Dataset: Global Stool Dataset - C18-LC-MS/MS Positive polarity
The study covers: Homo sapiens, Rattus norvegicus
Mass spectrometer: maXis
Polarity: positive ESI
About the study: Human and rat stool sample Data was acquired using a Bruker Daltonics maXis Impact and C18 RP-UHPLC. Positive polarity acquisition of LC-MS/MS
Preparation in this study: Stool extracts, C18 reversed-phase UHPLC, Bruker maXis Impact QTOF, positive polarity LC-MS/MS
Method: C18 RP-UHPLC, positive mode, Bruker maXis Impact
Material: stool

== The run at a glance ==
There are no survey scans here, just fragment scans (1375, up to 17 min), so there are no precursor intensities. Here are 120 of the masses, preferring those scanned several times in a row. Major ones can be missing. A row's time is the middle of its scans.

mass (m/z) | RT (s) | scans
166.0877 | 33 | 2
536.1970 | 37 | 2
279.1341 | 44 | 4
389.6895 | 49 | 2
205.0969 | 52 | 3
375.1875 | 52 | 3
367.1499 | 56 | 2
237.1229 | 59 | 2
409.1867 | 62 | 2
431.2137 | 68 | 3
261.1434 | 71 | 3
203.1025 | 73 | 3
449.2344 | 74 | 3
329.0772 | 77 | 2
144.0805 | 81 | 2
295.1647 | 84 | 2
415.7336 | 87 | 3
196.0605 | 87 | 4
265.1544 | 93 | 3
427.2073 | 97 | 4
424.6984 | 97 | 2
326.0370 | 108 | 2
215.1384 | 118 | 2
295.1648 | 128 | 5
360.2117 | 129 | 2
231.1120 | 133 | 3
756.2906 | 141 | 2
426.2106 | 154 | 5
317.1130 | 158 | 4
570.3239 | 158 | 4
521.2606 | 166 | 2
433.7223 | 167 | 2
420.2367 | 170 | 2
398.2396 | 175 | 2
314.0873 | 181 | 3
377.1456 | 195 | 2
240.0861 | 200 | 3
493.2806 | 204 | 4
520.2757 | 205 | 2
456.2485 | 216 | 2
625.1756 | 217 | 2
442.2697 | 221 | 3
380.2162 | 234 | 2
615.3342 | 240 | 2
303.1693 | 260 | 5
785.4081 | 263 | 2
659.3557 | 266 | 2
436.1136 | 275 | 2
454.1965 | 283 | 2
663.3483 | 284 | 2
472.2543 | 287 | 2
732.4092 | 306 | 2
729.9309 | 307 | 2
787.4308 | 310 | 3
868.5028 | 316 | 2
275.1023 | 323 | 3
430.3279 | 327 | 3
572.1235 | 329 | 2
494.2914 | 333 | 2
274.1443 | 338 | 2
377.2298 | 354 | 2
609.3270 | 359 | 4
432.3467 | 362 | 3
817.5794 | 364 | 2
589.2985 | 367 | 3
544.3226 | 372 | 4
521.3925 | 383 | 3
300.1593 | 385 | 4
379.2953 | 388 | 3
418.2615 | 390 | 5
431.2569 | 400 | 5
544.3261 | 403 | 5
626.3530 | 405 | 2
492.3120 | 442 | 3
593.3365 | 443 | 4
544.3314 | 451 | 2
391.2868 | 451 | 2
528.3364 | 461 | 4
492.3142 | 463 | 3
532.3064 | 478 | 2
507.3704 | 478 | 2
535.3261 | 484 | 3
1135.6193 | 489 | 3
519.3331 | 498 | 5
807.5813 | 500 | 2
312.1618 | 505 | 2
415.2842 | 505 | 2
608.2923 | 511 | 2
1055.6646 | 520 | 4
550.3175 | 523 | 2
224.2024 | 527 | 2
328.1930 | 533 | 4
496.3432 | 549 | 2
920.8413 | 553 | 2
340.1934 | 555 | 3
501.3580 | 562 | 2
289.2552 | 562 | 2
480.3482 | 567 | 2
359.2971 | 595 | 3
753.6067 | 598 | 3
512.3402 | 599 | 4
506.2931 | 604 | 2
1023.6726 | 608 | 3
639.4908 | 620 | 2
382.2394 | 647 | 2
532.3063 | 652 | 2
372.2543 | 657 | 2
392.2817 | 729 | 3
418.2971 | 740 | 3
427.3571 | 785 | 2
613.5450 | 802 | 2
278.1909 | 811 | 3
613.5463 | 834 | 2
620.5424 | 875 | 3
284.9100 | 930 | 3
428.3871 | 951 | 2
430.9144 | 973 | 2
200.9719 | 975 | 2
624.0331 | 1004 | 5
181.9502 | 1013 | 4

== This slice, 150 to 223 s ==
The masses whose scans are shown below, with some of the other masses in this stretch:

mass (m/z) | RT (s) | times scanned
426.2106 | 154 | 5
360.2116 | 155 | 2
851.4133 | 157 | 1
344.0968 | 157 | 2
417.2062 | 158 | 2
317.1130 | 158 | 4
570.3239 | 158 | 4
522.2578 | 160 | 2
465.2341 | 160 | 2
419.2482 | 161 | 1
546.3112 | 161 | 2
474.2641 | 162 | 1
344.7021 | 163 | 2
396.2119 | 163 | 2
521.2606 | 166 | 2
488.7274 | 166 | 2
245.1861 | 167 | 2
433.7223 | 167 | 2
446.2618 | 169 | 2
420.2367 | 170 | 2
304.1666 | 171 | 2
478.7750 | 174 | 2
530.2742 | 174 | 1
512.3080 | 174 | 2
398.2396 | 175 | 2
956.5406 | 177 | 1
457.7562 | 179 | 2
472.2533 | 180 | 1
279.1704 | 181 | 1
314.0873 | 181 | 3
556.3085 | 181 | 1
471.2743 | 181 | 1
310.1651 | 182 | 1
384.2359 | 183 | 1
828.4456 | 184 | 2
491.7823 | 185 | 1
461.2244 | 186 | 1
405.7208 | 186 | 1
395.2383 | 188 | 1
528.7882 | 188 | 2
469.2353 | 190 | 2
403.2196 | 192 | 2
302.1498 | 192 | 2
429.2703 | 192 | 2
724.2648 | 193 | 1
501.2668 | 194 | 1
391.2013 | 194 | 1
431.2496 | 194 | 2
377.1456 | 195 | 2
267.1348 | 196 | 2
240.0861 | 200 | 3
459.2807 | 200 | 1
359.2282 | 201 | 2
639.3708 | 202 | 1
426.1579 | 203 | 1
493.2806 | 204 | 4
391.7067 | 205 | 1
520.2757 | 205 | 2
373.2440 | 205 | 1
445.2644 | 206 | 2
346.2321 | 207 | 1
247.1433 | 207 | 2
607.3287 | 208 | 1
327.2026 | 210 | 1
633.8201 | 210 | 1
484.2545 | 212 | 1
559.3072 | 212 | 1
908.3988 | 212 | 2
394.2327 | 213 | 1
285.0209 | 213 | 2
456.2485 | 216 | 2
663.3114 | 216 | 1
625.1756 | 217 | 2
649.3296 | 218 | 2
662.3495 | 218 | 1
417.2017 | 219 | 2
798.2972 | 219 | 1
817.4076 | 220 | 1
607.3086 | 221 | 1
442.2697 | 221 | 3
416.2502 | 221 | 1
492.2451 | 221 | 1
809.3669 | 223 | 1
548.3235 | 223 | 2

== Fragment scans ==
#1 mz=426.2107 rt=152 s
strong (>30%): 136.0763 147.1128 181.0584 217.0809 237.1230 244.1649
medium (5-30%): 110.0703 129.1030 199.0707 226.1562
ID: No confident formula. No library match.

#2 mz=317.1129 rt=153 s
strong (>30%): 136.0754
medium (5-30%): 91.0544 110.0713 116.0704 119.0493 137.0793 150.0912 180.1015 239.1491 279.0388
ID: Ion C16H17N2O5+, likely [M+H]+ of C16H16N2O5; structure open. Class: Carboxylic acids and derivatives. This scan alone may not settle the call.
Annotated peaks:
  91.0544: C7H7+
  116.0704: C5H10NO2+
  119.0493: C8H7O+
  136.0754: C8H10NO+
  150.0912: C9H12NO+
  180.1015: C10H14NO2+
Ranked candidates for C16H16N2O5 [M+H]+:
  NC(Cc1ccc(O)cc1)C(=O)Nc1ccc(O)c(C(=O)O)c1 (in silico) 16%
  something else 84%

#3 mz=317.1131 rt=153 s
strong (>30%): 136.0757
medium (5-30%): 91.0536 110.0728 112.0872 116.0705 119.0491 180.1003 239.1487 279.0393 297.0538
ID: Ion C16H17N2O5+, likely [M+H]+ of C16H16N2O5; structure open. Class: Carboxylic acids and derivatives. This scan alone may not settle the call.
Annotated peaks:
  91.0536: C7H7+
  116.0705: C5H10NO2+
  119.0491: C8H7O+
  136.0757: C8H10NO+
Ranked candidates for C16H16N2O5 [M+H]+:
  NC(Cc1ccc(O)cc1)C(=O)Nc1ccc(O)c(C(=O)O)c1 (in silico) 16%
  something else 84%

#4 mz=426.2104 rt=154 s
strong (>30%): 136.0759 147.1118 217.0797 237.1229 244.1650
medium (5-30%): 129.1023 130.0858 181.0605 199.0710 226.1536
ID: Low-mass fragments fit 147.1118 C6H15N2O2+. No confident formula. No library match.

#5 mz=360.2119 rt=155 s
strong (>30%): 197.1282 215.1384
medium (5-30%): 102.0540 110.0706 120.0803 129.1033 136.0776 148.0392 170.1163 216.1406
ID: Ion C16H30N3O6+, likely [M+H]+ of C16H29N3O6; structure open. This scan alone may not settle the call.
Annotated peaks:
  102.0540: C4H8NO2+
  110.0706: C5H8N3+
  129.1033: C6H13N2O+
  136.0776: C8H10NO+
  148.0392: C8H6NO2+
  170.1163: C9H16NO2+
  197.1282: C10H17N2O2+
  215.1384: C10H19N2O3+

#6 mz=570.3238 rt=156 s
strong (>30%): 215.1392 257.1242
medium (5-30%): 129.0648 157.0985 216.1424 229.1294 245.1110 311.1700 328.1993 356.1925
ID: Ion C25H44N7O8+, likely [M+H]+ of C25H43N7O8; structure open.
Annotated peaks:
  157.0985: C7H13N2O2+
  215.1392: C10H19N2O3+
  229.1294: C9H17N4O3+
  245.1110: C5H17N4O7+

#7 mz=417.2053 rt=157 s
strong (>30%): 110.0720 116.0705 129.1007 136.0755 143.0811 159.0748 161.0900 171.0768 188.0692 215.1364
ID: Low-mass fragments fit 116.0705 C5H10NO2+. No confident formula. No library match.

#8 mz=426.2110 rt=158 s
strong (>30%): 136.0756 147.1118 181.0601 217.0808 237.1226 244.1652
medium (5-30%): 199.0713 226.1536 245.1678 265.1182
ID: Low-mass fragments fit 147.1118 C6H15N2O2+. Ranked ion formulas (unconfirmed): C16H32N3O10+, score 0.14. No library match.

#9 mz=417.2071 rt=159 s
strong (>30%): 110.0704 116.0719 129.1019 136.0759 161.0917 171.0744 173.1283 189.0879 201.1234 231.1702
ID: Low-mass fragments fit 116.0719 C5H10NO2+. No confident formula. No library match.

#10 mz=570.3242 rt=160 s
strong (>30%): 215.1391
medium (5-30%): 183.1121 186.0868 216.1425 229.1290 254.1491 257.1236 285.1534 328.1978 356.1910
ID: Ion C25H44N7O8+, likely [M+H]+ of C25H43N7O8; structure open.
Annotated peaks:
  186.0868: C7H12N3O3+
  215.1391: C10H19N2O3+
  229.1290: C9H17N4O3+

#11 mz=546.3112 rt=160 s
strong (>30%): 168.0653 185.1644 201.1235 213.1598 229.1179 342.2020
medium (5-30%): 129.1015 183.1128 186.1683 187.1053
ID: Ion C24H44N5O9+, likely [M+H]+ of C24H43N5O9; structure open. This scan alone may not settle the call.
Annotated peaks:
  168.0653: C8H10NO3+
  183.1128: C9H15N2O2+
  185.1644: C10H21N2O+
  201.1235: C9H17N2O3+
  213.1598: C11H21N2O2+
  229.1179: C10H17N2O4+

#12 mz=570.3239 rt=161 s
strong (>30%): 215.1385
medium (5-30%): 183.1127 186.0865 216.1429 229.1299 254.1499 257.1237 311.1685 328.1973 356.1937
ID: Ion C25H44N7O8+, likely [M+H]+ of C25H43N7O8; structure open.
Annotated peaks:
  183.1127: C9H15N2O2+
  215.1385: C10H19N2O3+
  229.1299: C9H17N4O3+
  254.1499: C12H20N3O3+

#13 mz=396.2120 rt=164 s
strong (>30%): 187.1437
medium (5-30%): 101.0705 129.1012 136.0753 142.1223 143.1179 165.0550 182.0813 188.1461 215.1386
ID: Ion C19H30N3O6+, likely [M+H]+ of C19H29N3O6; structure open. Class: Polypeptides.
Annotated peaks:
  101.0705: C4H9N2O+
  129.1012: C6H13N2O+
  136.0753: C8H10NO+
  142.1223: C8H16NO+
  143.1179: C7H15N2O+
  165.0550: C9H9O3+
  182.0813: C9H12NO3+
  187.1437: C9H19N2O2+
  215.1386: C10H19N2O3+
Ranked candidates for C19H29N3O6 [M+H]+:
  Thr-Ile-Tyr, CCC(C)C(NC(=O)C(N)C(C)O)C(=O)NC(Cc1ccc(O)cc1)C(=O)O 8%
  Thr-Leu-Tyr, CC(C)CC(NC(=O)C(N)C(C)O)C(=O)NC(Cc1ccc(O)cc1)C(=O)O 7%
  something else 85%

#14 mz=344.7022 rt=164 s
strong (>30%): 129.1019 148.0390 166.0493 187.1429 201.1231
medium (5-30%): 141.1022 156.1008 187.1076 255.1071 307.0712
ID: No confident formula. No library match.

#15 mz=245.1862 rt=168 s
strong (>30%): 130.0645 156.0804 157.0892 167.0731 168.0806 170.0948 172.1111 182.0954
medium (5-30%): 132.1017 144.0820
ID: Best ion formula, uncertain: C12H25N2O3+. Much of the strong signal is not assigned to this ion.

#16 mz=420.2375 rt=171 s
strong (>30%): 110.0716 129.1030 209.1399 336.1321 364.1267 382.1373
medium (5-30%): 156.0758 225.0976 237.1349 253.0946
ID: No confident formula. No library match.

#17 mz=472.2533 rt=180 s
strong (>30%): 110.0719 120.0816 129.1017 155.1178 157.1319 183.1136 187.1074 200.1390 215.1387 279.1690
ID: No confident formula. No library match.

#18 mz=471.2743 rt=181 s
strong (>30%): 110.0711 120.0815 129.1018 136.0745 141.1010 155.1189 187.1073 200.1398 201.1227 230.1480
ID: No confident formula. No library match.

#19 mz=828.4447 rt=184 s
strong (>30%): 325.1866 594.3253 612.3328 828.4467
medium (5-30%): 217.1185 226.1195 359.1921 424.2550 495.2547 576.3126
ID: No confident formula. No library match.

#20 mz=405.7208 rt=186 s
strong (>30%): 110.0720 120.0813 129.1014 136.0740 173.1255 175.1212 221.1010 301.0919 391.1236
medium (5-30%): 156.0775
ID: No confident formula. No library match.

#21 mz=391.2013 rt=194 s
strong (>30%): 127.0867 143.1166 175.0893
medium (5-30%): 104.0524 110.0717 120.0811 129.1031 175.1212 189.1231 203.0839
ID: Best ion formula, uncertain: C16H31N4O5S+. The call may need more than this one scan.
Annotated peaks:
  104.0524: C4H10NS+
  110.0717: C5H8N3+
  127.0867: C6H11N2O+
  129.1031: C6H13N2O+
  143.1166: C7H15N2O+
  175.0893: C7H15N2OS+
  189.1231: C8H17N2O3+

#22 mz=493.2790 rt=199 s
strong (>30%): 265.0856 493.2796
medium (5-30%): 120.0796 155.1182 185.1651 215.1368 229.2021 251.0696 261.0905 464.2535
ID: Ion C28H37N4O4+, likely [M+H]+ of C28H36N4O4; structure open. This scan alone may not settle the call.
Annotated peaks:
  155.1182: C8H15N2O+
  185.1651: C10H21N2O+
  229.2021: C11H25N4O+
  251.0696: C16H11O3+
  265.0856: C17H13O3+
  464.2535: C27H34N3O4+ loss of CH3N
  493.2796: C28H37N4O4+ precursor
Ranked candidates for C28H36N4O4 [M+H]+:
  O=C1C2c3cc(ccc3OC2c2ccc(O)cc2)C2CC(O)=NCCCN1CCCCNCCCN2 22%
  O=C1CC2NCCCNCCCCN(CCCN1)C(=O)C=Cc1ccc(O)c(c1)Oc1ccc2cc1 12%
  O=C1CC2NCCCNCCCCN(CCCN1)C(=O)C1c3c(cccc32)OC1c1ccc(O)cc1 12%
  something else 54%

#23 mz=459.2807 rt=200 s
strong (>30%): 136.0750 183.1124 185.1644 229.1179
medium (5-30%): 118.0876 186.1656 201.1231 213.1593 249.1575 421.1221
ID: Best ion formula, uncertain: C21H39N4O7+. The call may need more than this one scan.
Annotated peaks:
  118.0876: C5H12NO2+
  136.0750: C8H10NO+
  183.1124: C9H15N2O2+
  185.1644: C10H21N2O+
  201.1231: C9H17N2O3+
  213.1593: C11H21N2O2+
  229.1179: C10H17N2O4+
  249.1575: C9H21N4O4+

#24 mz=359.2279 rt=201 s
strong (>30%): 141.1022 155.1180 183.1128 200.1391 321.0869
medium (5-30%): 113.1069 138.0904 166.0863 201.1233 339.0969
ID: Tentatively Asn-Ile-Leu, CCC(C)C(NC(=O)C(N)CC(N)=O)C(=O)NC(CC(C)C)C(=O)O or a related isomer (C16H30N4O5, [M+H]+). Class: Polypeptides.
Annotated peaks:
  113.1069: C6H13N2+
  141.1022: C7H13N2O+
  155.1180: C8H15N2O+
  166.0863: C9H12NO2+
  183.1128: C9H15N2O2+
  200.1391: C9H18N3O2+
  201.1233: C9H17N2O3+

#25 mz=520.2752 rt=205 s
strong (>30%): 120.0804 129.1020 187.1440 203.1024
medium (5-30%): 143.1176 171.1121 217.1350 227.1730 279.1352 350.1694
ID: Ion C25H38N5O7+, likely [M+H]+ of C25H37N5O7; structure open. Class: Polypeptides. This scan alone may not settle the call.
Annotated peaks:
  129.1020: C6H13N2O+
  143.1176: C7H15N2O+
  187.1440: C9H19N2O2+
  203.1024: C8H15N2O4+
  217.1350: C13H17N2O+
  279.1352: C14H19N2O4+

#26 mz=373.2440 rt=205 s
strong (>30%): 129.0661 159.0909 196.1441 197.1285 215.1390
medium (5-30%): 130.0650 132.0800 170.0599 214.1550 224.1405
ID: Ion C17H33N4O5+, likely [M+H]+ of C17H32N4O5; structure open.
Annotated peaks:
  129.0661: C5H9N2O2+
  130.0650: C9H8N+
  132.0800: C9H10N+
  159.0909: C10H11N2+
  170.0599: C11H8NO+
  196.1441: C10H18N3O+
  197.1285: C10H17N2O2+
  214.1550: C10H20N3O2+
  215.1390: C10H19N2O3+
  224.1405: C11H18N3O2+

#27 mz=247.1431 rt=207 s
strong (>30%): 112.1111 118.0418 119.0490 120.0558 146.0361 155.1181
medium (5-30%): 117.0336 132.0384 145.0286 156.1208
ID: Low-mass fragments fit 112.1111 C7H14N+. Ranked ion formulas (unconfirmed): C14H19N2O2+, score 0.16. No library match.

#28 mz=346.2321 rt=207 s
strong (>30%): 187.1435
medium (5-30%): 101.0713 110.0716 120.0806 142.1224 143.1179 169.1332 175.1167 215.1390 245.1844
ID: Best ion formula, uncertain: C16H32N3O5+. This scan alone may not settle the call.
Annotated peaks:
  101.0713: C4H9N2O+
  110.0716: C5H8N3+
  142.1224: C8H16NO+
  143.1179: C7H15N2O+
  169.1332: C9H17N2O+
  187.1435: C9H19N2O2+
  215.1390: C10H19N2O3+
  245.1844: C12H25N2O3+
Ranked candidates for C16H31N3O5 [M+H]+:
  Thr-Ile-Leu, CCC(C)C(NC(=O)C(N)C(C)O)C(=O)NC(CC(C)C)C(=O)O 6%
  Thr-Ile-Ile, CCC(C)C(NC(=O)C(NC(=O)C(N)C(C)O)C(C)CC)C(=O)O 5%
  Thr-Leu-Ile, CCC(C)C(NC(=O)C(CC(C)C)NC(=O)C(N)C(C)O)C(=O)O 3%
  Thr-Leu-Leu, CC(C)CC(NC(=O)C(CC(C)C)NC(=O)C(N)C(C)O)C(=O)O 3%
  something else 83%

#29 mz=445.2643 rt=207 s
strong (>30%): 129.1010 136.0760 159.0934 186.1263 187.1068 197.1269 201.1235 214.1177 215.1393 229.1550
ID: Ion C20H37N4O7+, likely [M+H]+ of C20H36N4O7; structure open. Class: Polypeptides. This scan alone may not settle the call.
Annotated peaks:
  129.1010: C6H13N2O+
  136.0760: C8H10NO+
  159.0934: C10H11N2+
  187.1068: C8H15N2O3+
  201.1235: C9H17N2O3+
  214.1177: C9H16N3O3+
  215.1393: C10H19N2O3+
  229.1550: C11H21N2O3+
Ranked candidates for C20H36N4O7 [M+H]+:
  CC(C)CC(NC(=O)C(NC(=O)C(N)CC(=O)O)C(C)C)C(=O)NC(C(=O)O)C(C)C (in silico) 13%
  CCC(C)C(NC(=O)C(NC(=O)C(N)CC(=O)O)C(C)C)C(=O)NC(C(=O)O)C(C)C (in silico) 4%
  something else 83%

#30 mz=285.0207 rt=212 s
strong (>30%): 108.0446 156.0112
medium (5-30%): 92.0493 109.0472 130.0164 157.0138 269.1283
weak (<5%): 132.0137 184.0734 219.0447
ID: [M+H]+ of C10H9ClN4O2S, probably Sulfachloropyridazine, Nc1ccc(S(=O)(=O)Nc2ccc(Cl)nn2)cc1. Class: Benzene and substituted derivatives.
Annotated peaks:
  92.0493: C6H6N+
  108.0446: C6H6NO+
  130.0164: C4H5ClN3+
  156.0112: C6H6NO2S+
Ranked candidates for C10H9ClN4O2S [M+H]+:
  Sulfachloropyridazine, Nc1ccc(S(=O)(=O)Nc2ccc(Cl)nn2)cc1 89%
  Sulfaclozine, Nc1ccc(S(=O)(=O)Nc2cncc(Cl)n2)cc1 4%
  something else 7%

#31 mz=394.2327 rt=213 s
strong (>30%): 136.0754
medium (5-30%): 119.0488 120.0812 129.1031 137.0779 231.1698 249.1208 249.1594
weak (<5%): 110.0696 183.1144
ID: Ion C20H32N3O5+, likely [M+H]+ of C20H31N3O5; structure open.
Annotated peaks:
  119.0488: C8H7O+
  129.1031: C6H13N2O+
  136.0754: C8H10NO+
  183.1144: C9H15N2O2+
  231.1698: C11H23N2O3+
  249.1594: C14H21N2O2+

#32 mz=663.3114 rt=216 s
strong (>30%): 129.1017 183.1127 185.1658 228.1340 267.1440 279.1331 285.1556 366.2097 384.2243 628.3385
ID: No confident formula. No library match.

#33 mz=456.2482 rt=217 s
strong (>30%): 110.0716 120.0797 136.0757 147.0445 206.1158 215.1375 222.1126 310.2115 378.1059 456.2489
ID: Ion C25H34N3O5+, likely [M+H]+ of C25H33N3O5; structure open. This scan alone may not settle the call.
Annotated peaks:
  110.0716: C5H8N3+
  136.0757: C8H10NO+
  147.0445: C9H7O2+
  215.1375: C10H19N2O3+
  222.1126: C12H16NO3+
  310.2115: C16H28N3O3+
  456.2489: C25H34N3O5+ precursor

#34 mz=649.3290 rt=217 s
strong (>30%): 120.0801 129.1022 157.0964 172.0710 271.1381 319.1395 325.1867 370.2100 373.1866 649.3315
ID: No confident formula. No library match.

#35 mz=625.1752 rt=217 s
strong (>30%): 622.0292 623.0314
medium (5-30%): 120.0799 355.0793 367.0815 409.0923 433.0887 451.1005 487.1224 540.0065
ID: Composition C28H33O16+; not identified further. Much of the strong signal is not assigned to this ion.

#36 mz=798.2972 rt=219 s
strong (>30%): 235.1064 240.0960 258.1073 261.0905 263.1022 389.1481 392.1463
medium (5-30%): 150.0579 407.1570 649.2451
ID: No confident formula. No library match.

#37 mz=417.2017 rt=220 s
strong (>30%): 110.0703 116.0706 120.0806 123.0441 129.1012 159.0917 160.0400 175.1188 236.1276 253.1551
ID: Ion C22H29N2O6+, likely [M+H]+ of C22H28N2O6; structure open. This scan alone may not settle the call.
Annotated peaks:
  116.0706: C5H10NO2+
  123.0441: C7H7O2+
  129.1012: C6H13N2O+
  159.0917: C10H11N2+
  160.0400: C9H6NO2+
  236.1276: C13H18NO3+
  253.1551: C13H21N2O3+
Ranked candidates for C22H28N2O6 [M+H]+:
  O=C(CCc1ccc(O)c(O)c1)NCCCCNC(=O)CCc1ccc(O)c(O)c1 (in silico) 17%
  O=C(CCc1ccc(O)cc1O)NCCCCNC(=O)CCc1ccc(O)cc1O 3%
  something else 80%

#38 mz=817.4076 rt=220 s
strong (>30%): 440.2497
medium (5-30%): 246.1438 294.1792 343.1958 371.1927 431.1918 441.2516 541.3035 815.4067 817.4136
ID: Best ion formula, uncertain: C38H57N8O12+.
Annotated peaks:
  246.1438: C10H20N3O4+
Ranked candidates for C38H56N8O12 [M+H]+:
  CC(C)C(NC(=O)C1CCCN1C(=O)C1CCCN1C(=O)C(NC(=O)C(Cc1ccccc1)NC(=O)C(N)CCC(=O)O)C(C)O)C(=O)NC(CCC(N)=O)C(=O)O (in silico) 15%
  something else 85%

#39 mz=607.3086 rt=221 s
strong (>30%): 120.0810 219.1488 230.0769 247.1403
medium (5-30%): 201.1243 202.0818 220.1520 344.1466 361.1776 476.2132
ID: Ranked ion formulas (unconfirmed): C31H47N2O8S+, score 0.09. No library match.

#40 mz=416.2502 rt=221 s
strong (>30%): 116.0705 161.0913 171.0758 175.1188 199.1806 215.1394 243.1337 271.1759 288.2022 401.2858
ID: Low-mass fragments fit 161.0913 C6H13N2O3+, 116.0705 C5H10NO2+. No confident formula. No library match.

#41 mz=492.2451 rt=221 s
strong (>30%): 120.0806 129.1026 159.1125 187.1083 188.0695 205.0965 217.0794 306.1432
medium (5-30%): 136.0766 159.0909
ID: Ion C23H34N5O7+, likely [M+H]+ of C23H33N5O7; structure open. This scan alone may not settle the call.
Annotated peaks:
  129.1026: C6H13N2O+
  136.0766: C8H10NO+
  159.0909: C10H11N2+
  159.1125: C7H15N2O2+
  187.1083: C8H15N2O3+
Ranked candidates for C23H33N5O7 [M+H]+:
  CC(C)C(NC(=O)C(N)CO)C(=O)NC(C(=O)NC(Cc1c[nH]c2ccccc12)C(=O)O)C(C)O (in silico) 16%
  something else 84%

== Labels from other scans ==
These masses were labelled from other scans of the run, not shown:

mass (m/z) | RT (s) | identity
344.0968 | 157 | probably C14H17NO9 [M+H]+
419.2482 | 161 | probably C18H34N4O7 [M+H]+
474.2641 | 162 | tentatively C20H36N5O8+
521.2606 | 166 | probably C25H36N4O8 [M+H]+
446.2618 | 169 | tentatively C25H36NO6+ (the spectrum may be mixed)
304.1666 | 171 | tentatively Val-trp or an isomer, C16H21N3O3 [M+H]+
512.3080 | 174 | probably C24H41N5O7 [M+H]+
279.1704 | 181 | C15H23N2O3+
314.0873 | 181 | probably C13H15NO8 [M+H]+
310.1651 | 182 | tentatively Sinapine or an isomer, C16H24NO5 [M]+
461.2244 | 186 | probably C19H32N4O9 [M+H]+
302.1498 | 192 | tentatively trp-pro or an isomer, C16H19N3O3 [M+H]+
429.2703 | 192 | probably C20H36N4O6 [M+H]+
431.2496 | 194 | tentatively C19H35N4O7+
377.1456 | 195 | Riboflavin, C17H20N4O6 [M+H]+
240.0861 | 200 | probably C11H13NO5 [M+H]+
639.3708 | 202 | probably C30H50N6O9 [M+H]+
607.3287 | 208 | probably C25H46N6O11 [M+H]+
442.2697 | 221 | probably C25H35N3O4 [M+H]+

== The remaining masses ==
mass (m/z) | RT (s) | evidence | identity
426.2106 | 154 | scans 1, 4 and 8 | no label
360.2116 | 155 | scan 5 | probably C16H29N3O6 [M+H]+
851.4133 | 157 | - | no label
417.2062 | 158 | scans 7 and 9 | no label
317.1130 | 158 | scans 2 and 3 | probably C16H16N2O5 [M+H]+
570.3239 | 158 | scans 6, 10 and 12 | probably C25H43N7O8 [M+H]+
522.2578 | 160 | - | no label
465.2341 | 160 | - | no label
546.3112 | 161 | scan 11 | probably C24H43N5O9 [M+H]+
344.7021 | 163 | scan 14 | no label
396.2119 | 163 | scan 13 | probably C19H29N3O6 [M+H]+
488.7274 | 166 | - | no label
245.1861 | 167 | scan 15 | tentatively C12H25N2O3+ (the spectrum may be mixed)
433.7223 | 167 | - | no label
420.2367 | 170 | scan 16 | no label
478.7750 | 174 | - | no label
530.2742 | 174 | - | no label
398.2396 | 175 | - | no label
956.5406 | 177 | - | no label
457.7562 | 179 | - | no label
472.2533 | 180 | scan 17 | no label
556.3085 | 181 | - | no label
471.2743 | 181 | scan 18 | no label
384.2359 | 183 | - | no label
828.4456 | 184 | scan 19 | no label
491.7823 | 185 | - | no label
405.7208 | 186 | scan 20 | no label
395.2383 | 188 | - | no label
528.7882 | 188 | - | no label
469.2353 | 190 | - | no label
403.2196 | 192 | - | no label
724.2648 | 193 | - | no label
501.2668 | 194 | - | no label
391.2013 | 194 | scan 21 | tentatively C16H31N4O5S+
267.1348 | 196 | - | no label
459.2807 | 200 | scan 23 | tentatively C21H39N4O7+
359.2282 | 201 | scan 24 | tentatively Asn-Ile-Leu or an isomer, C16H30N4O5 [M+H]+
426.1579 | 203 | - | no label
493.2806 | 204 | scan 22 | probably C28H36N4O4 [M+H]+
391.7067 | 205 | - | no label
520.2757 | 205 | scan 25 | probably C25H37N5O7 [M+H]+
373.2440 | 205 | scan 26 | probably C17H32N4O5 [M+H]+
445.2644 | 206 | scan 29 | probably C20H36N4O7 [M+H]+
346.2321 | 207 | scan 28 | tentatively C16H32N3O5+
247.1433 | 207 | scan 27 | no label
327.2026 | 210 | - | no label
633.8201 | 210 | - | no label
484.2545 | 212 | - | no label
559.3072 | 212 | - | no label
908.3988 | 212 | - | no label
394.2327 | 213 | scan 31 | probably C20H31N3O5 [M+H]+
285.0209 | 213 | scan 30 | likely Sulfachloropyridazine, C10H9ClN4O2S [M+H]+, often an added standard
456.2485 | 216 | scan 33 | probably C25H33N3O5 [M+H]+
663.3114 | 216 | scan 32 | no label
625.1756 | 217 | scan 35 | probably C28H33O16+ (the spectrum may be mixed)
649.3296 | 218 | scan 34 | no label
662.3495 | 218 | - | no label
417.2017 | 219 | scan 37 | probably C22H28N2O6 [M+H]+
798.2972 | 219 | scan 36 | no label
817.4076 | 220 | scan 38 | tentatively C38H57N8O12+
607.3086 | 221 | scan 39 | no label
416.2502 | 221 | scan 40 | no label
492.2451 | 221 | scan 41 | probably C23H33N5O7 [M+H]+
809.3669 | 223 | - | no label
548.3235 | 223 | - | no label